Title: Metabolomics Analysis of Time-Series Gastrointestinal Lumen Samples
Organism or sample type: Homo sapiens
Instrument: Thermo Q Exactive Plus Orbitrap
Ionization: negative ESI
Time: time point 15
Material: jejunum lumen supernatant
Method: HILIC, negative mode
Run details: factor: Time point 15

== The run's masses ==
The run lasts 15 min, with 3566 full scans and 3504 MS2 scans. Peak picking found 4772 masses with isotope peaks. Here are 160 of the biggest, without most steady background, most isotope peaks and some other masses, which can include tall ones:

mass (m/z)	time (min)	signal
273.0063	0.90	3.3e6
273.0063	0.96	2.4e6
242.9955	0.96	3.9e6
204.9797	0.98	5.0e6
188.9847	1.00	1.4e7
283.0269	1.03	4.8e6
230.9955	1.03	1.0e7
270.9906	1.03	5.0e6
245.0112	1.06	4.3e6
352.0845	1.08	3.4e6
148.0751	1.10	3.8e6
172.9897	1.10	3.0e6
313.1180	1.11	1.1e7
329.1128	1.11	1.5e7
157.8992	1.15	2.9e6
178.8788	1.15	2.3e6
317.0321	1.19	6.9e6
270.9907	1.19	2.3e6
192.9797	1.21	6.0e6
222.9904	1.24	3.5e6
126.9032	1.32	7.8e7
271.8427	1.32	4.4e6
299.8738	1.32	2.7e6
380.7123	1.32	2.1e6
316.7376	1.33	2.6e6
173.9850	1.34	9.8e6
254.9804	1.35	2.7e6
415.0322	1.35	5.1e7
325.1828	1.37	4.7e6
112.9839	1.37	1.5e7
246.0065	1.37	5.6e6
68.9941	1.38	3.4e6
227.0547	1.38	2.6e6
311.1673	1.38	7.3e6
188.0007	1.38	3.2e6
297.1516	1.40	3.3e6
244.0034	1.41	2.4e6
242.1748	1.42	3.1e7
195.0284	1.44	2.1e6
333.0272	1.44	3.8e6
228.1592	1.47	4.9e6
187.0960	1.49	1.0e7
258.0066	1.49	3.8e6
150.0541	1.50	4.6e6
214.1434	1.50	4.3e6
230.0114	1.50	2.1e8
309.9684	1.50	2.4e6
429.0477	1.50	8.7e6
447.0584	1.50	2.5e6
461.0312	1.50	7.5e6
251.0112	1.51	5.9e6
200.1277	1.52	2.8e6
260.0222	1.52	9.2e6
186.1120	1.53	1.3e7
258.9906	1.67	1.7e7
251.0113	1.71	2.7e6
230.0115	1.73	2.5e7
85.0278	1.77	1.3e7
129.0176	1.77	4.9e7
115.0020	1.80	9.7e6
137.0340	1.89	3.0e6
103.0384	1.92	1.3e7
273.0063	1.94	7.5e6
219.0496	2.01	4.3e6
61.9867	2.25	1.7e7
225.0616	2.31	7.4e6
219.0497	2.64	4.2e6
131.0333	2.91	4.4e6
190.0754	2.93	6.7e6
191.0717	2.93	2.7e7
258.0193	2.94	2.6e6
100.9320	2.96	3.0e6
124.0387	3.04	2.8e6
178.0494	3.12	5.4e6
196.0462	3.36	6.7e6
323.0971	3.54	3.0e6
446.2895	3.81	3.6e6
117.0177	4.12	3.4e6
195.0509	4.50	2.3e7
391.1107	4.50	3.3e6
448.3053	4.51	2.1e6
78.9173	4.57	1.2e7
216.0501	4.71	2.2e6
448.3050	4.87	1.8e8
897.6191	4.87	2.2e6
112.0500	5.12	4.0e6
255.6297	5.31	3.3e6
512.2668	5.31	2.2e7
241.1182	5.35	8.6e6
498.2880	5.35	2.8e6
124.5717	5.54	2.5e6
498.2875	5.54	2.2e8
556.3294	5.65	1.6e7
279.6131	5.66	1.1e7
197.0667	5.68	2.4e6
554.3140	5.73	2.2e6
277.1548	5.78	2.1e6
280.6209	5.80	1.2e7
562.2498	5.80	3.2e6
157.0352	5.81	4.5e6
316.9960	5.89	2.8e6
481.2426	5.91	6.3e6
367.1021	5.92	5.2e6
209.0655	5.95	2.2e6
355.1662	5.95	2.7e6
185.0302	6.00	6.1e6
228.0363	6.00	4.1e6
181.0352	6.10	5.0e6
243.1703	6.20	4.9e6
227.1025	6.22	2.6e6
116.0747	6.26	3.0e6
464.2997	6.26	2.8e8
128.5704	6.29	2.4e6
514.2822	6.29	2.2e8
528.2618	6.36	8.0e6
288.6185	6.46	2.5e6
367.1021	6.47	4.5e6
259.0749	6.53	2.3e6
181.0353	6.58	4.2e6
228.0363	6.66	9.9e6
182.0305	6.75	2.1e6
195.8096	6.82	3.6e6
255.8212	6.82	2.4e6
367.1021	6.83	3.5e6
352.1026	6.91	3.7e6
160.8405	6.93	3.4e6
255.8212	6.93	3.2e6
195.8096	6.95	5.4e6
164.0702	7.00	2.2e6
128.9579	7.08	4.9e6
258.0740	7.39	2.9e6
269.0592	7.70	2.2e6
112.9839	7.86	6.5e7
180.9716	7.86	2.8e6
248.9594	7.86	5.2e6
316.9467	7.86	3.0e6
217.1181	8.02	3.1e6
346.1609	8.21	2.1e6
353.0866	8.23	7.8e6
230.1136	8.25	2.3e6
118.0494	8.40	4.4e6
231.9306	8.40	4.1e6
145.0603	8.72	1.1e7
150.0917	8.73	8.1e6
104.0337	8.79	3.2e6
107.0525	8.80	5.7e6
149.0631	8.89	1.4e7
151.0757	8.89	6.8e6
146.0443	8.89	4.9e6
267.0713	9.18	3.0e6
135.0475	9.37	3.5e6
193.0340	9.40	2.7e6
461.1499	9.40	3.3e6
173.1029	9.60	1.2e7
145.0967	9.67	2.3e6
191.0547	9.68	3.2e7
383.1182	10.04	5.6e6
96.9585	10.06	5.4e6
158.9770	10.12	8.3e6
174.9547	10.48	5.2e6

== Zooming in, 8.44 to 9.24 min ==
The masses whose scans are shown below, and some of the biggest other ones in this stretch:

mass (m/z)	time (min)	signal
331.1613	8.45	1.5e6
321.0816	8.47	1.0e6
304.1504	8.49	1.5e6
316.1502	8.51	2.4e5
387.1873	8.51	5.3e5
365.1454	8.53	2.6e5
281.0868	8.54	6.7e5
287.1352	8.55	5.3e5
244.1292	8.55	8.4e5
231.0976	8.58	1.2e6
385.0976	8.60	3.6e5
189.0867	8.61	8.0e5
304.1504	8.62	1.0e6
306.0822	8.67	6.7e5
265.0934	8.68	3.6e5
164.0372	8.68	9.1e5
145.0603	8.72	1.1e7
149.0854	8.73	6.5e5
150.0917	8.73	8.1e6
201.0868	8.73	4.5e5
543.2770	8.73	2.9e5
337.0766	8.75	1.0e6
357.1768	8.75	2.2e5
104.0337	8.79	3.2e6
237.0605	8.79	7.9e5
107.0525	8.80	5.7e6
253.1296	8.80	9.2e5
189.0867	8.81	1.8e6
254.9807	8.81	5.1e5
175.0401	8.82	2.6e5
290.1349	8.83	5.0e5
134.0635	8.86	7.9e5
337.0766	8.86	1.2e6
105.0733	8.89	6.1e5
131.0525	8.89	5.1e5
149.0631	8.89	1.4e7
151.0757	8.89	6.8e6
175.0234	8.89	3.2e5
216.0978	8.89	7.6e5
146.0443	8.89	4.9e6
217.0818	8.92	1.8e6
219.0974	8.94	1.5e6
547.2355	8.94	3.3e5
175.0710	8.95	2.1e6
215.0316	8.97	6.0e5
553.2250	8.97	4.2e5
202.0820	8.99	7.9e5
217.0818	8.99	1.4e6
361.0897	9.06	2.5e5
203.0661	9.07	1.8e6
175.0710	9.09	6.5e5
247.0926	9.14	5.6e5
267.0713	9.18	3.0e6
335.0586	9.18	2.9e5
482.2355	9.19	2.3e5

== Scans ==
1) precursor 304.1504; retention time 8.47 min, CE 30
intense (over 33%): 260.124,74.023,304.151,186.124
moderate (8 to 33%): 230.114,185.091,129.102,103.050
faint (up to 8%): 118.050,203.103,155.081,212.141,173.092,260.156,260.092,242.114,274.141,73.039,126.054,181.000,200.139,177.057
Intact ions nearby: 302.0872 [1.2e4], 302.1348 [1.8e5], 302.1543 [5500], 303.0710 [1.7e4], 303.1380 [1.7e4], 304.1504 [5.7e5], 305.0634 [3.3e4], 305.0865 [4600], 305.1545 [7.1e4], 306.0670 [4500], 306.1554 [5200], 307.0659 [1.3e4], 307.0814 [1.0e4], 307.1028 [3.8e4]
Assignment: Ion formula C12H22N3O6-; adduct and structure open. Confidence 1.00.
Peak formulas, by exact mass: 74.023: C2H4NO2-; 103.050: C3H7N2O2-; 118.050: C4H8NO3- (loss of C8H14N2O3); 129.102: C6H13N2O- (loss of C6H9NO5); 155.081: C7H11N2O2- (loss of C5H11NO4); 185.091: C8H13N2O3- (loss of C4H9NO3); 186.124: C8H16N3O2- (loss of C4H6O4); 304.151: C12H22N3O6- precursor

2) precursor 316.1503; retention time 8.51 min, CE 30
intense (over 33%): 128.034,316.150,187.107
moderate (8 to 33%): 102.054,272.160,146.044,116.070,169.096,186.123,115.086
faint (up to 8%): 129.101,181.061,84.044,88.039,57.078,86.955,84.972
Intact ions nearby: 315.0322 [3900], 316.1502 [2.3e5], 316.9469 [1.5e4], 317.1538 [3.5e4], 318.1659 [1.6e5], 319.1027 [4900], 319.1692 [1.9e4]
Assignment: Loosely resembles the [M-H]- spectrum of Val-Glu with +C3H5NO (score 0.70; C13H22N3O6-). Candidate ion formulas, none certain: C13H22N3O6- 0.90. The first would be C13H23N3O6 as [M-H]-. Under C13H22N3O6-: fragment formulas: 272.160 C12H22N3O4-, 187.107 C8H15N2O3-, 186.123 C8H16N3O2-, 181.061 C8H9N2O3-, 169.096 C8H13N2O2-, 146.044 C5H8NO4-, 129.101 C6H13N2O-, 128.034 C5H6NO3-, 116.070 C5H10NO2-, 115.086 C5H11N2O-, 102.054 C4H8NO2-, 88.039 C3H6NO2-. Precursor loses CO2 to 272.160, C5H7NO3 to 187.107.

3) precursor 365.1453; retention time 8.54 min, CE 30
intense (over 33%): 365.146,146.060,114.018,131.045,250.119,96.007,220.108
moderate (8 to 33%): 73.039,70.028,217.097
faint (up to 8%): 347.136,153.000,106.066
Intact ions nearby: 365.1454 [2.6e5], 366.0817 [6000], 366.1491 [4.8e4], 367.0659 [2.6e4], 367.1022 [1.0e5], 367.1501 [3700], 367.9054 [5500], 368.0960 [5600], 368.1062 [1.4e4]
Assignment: Candidate ion formulas, none certain: C16H21N4O6- 0.85. The first would be C16H22N4O6 as [M-H]-. Under C16H21N4O6-: assigned ions: 217.097 C12H13N2O2-, 146.060 C9H8NO-, 131.045 C4H7N2O3-, 114.018 C4H4NO3-, 106.066 C7H8N-, 96.007 C4H2NO2-.

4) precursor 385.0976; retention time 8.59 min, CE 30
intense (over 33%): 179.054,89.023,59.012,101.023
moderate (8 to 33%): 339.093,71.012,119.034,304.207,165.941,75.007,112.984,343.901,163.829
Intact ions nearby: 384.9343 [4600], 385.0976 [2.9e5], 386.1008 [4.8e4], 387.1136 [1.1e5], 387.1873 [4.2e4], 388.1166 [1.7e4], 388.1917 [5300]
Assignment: Best ion formula, uncertain: C13H21O13-. Confidence 0.77.
Peak formulas, by exact mass: 59.012: C2H3O2-; 71.012: C3H3O2-; 89.023: C3H5O3-; 101.023: C4H5O3-; 119.034: C4H7O4-; 179.054: C6H11O6-

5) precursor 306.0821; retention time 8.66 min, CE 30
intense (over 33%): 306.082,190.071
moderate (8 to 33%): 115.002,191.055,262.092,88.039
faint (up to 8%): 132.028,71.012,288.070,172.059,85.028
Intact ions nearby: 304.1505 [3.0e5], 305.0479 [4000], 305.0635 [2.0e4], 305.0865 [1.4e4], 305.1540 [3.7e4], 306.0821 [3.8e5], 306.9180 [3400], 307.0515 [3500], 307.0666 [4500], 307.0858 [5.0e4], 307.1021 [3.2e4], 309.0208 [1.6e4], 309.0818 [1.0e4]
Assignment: Best ion formula, uncertain: C11H16NO9-. Confidence 0.89.
Peak formulas, by exact mass: 88.039: C3H6NO2-; 115.002: C4H3O4- (loss of C7H13NO5); 132.028: C4H6NO4- (loss of C7H10O5); 190.071: C7H12NO5- (loss of C4H4O4); 191.055: C7H11O6- (loss of C4H5NO3); 288.070: C11H14NO8- (loss of H2O); 306.082: C11H16NO9- precursor

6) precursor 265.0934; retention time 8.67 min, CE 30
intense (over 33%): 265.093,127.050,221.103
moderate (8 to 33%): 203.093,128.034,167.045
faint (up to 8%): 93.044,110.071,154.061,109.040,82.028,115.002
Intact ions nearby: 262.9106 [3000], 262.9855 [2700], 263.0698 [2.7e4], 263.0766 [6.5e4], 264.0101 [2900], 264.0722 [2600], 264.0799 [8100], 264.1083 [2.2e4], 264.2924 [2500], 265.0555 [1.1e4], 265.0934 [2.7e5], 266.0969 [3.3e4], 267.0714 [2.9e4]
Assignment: Precursor loses CO2 to 221.103. Low-mass fragments fit 154.061 C6H8N3O2-, 128.034 C5H6NO3-, 127.050 C5H7N2O2-, 110.071 C5H8N3-, 109.040 C5H5N2O-, 93.044 C5H5N2-, 82.028 C4H4NO-.

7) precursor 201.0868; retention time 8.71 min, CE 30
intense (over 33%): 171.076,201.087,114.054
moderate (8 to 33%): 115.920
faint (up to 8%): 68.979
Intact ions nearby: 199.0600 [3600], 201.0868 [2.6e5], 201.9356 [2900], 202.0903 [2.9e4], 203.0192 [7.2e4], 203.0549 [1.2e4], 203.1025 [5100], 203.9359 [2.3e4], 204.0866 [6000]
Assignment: C8H13N2O4-; most likely C8H14N2O4 as [M-H]-. No structure assigned. Confidence 0.85.
Ranked candidates for C8H14N2O4 [M-H]-: Ser-Pro, NC(CO)C(=O)N1CCCC1C(=O)O 0.22; other 0.78
Peak formulas, by exact mass: 114.054: C5H8NO2- (loss of C3H5NO2); 171.076: C7H11N2O3- (loss of CH2O); 201.087: C8H13N2O4- precursor

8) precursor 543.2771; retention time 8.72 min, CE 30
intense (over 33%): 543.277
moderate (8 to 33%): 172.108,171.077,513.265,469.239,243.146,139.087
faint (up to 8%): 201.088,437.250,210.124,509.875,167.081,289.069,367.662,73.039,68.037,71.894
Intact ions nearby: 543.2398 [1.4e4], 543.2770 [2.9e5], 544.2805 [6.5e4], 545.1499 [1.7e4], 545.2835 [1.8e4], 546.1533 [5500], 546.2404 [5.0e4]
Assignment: Candidate ion formulas, none certain: C21H44N4O10P- 0.12. Precursor loses CH2O to 513.265. Low-mass fragments fit 139.087 C7H11N2O-, 73.039 C2H5N2O-.

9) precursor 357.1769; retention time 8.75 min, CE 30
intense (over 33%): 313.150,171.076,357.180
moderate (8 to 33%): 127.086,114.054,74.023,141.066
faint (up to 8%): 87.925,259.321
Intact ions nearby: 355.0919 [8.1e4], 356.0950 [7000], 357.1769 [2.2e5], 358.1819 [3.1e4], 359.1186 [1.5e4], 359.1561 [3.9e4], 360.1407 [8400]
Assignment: C15H25N4O6-; most likely C15H26N4O6 as [M-H]-. No structure assigned.

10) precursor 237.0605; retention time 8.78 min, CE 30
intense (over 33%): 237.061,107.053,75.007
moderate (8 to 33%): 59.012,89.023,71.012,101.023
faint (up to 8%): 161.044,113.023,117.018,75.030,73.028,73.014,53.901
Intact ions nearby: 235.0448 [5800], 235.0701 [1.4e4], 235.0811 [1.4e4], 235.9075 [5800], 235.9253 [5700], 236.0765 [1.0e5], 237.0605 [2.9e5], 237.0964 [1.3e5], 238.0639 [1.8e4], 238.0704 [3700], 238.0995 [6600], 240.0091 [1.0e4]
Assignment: Ion formula C8H13O8-; adduct and structure open.

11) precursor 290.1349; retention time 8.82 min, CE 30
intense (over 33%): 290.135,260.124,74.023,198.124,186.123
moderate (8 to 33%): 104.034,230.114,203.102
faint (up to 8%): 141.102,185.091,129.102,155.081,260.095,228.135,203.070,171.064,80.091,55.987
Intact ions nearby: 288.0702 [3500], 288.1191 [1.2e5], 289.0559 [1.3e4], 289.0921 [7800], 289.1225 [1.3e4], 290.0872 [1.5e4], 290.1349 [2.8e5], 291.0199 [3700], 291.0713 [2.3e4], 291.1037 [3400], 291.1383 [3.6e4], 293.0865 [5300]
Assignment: Low-mass fragments fit 155.081 C7H11N2O2-, 104.034 C3H6NO3-, 74.023 C2H4NO2-.

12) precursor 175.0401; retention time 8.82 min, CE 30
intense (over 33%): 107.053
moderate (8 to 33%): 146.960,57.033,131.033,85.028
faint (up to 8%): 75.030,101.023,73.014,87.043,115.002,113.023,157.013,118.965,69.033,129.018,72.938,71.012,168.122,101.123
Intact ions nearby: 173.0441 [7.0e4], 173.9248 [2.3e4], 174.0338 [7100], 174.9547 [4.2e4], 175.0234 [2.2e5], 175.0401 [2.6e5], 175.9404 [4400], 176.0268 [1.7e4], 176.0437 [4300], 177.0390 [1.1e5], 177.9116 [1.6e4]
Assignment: Low-mass fragments fit 101.023 C4H5O3-, 87.043 C4H7O2-, 85.028 C4H5O2-. The spectrum may be mixed.

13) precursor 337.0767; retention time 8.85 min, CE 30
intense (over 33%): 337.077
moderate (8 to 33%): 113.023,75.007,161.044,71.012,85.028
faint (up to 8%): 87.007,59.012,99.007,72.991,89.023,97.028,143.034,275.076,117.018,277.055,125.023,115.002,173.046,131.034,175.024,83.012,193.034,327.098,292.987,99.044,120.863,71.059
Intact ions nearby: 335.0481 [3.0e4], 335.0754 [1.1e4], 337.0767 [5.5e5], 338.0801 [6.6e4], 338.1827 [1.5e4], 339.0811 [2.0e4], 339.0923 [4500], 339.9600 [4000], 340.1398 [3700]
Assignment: Candidate ion formulas, none certain: C13H13N4O7- 0.10. Precursor loses C6H8O6 to 161.044. Low-mass fragments fit 115.002 C4H3O4-, 113.023 C5H5O3-, 99.007 C4H3O3-, 89.023 C3H5O3-, 87.007 C3H3O3-, 85.028 C4H5O2-, 75.007 C2H3O3-.

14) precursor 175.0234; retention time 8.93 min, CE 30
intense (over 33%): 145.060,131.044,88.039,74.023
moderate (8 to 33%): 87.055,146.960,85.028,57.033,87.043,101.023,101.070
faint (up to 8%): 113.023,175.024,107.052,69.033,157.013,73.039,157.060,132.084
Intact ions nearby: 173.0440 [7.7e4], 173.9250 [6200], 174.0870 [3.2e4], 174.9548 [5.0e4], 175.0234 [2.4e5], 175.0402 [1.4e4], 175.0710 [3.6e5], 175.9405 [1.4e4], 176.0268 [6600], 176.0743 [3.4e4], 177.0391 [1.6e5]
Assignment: Best ion formula, uncertain: C6H7O6-. A better scan would help confirm this. Some main peaks are unassigned, so the spectrum may be mixed. The spectrum may be mixed.

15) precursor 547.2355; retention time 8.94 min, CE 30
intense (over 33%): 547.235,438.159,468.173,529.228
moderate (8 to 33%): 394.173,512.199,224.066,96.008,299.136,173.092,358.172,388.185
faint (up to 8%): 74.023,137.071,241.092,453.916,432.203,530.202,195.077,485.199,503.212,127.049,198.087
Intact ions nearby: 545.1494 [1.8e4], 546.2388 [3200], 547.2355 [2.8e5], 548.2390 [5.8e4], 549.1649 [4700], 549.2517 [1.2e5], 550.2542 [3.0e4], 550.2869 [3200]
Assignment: Low-mass fragments fit 127.049 C5H7N2O2-, 96.008 C4H2NO2-, 74.023 C2H4NO2-.

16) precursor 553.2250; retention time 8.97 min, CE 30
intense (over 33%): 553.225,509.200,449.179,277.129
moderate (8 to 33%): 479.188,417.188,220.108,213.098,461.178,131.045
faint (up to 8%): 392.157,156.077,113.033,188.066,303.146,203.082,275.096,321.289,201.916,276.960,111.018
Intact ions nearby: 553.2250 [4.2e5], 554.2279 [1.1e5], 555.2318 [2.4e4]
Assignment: Candidate ion formulas, none certain: C21H38N4O11P- 0.53. The first would be C21H39N4O11P as [M-H]-. Under C21H38N4O11P-: fragment formulas: 417.188 C17H30N4O6P-, 321.289 C20H37N2O-, 203.082 C9H16O3P-, 188.066 C6H10N3O4-, 156.077 C6H10N3O2-, 131.045 C4H7N2O3-, 111.018 C4H3N2O2-.

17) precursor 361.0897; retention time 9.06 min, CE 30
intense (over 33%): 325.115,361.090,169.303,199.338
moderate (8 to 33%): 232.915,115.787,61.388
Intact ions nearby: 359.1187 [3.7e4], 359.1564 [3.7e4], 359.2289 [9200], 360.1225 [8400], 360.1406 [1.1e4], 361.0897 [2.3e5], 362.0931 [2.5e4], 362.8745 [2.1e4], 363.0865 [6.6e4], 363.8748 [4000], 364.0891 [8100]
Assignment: Ion formula C12H22ClO10-; adduct and structure open. Another ion of the same compound would help confirm this. Some main peaks are unassigned, so the spectrum may be mixed.

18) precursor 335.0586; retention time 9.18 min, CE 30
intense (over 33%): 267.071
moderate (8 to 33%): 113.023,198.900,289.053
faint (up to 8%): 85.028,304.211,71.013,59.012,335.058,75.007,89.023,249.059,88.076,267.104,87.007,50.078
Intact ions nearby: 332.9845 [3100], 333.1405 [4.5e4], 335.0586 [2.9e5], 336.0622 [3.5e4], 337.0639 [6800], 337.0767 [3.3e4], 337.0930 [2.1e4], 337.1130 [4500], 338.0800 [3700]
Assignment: Ion formula C10H16NaO11-; adduct and structure open. Another ion of the same compound would help confirm this.

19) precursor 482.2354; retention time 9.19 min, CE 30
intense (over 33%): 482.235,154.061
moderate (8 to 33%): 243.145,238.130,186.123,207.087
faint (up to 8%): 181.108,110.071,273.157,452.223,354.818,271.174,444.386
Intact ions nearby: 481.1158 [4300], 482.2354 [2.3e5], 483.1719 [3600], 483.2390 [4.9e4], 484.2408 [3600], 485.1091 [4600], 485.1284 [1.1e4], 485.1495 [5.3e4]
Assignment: Low-mass fragments fit 154.061 C6H8N3O2-, 110.071 C5H8N3-.

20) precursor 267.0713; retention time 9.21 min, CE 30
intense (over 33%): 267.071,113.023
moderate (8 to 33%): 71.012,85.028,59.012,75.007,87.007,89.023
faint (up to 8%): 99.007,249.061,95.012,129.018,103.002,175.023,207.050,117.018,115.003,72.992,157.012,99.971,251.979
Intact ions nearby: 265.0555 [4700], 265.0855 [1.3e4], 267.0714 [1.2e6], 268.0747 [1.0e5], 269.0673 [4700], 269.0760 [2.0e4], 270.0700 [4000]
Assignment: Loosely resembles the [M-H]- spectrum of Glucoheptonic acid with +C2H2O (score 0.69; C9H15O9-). Candidate ion formulas, none certain: C9H15O9- 0.81; C10H11N4O5- 0.15. The first would be C9H16O9 as [M-H]-. Under C9H15O9-: assigned product ions: 129.018 C5H5O4-, 113.023 C5H5O3-, 103.002 C3H3O4-, 99.007 C4H3O3-, 95.012 C5H3O2-, 89.023 C3H5O3-, 87.007 C3H3O3-, 85.028 C4H5O2-, 75.007 C2H3O3-, 71.012 C3H3O2-, 59.012 C2H3O2-. Precursor loses C6H12O6 to 87.007.

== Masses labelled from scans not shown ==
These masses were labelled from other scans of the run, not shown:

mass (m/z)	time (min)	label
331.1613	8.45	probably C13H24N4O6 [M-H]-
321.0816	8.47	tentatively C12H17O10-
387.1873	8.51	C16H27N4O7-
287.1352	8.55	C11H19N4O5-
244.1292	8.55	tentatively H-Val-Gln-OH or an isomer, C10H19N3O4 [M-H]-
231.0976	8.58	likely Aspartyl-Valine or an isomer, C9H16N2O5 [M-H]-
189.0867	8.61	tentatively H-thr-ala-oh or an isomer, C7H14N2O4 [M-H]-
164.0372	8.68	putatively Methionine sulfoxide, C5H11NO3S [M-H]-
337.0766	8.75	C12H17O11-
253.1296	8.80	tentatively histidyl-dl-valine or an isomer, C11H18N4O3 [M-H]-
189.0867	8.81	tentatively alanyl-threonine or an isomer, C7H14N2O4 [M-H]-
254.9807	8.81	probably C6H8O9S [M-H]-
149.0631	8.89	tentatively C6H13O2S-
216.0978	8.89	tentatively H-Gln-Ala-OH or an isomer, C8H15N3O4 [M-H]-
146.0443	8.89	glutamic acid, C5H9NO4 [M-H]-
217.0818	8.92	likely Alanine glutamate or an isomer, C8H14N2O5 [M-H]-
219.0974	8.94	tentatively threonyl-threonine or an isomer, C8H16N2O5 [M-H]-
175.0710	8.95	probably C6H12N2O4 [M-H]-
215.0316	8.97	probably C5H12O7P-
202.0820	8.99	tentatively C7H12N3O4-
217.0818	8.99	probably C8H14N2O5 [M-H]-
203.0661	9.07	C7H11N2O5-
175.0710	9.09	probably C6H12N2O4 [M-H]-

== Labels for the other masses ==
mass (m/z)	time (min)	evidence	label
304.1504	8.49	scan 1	C12H22N3O6-
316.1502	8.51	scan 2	unknown
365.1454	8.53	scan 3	unknown
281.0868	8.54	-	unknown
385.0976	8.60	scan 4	tentatively C13H21O13-
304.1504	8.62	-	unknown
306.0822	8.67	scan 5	tentatively C11H16NO9-
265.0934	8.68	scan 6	unknown
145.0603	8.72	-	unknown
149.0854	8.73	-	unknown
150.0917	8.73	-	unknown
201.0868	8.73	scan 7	probably C8H14N2O4 [M-H]-
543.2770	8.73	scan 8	unknown
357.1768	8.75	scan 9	probably C15H26N4O6 [M-H]-
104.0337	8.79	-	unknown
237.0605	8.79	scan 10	probably C8H13O8-
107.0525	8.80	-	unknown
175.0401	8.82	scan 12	unknown
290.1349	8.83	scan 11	unknown
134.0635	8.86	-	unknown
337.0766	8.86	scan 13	unknown
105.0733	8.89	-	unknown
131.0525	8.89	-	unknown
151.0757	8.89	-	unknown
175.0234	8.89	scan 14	tentatively C6H7O6- (the spectrum may be mixed)
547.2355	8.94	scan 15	unknown
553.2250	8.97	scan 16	unknown
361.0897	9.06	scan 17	probably C12H22ClO10- (the spectrum may be mixed)
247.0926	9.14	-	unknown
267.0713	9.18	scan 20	unknown
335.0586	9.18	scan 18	probably C10H16NaO11-
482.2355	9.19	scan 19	unknown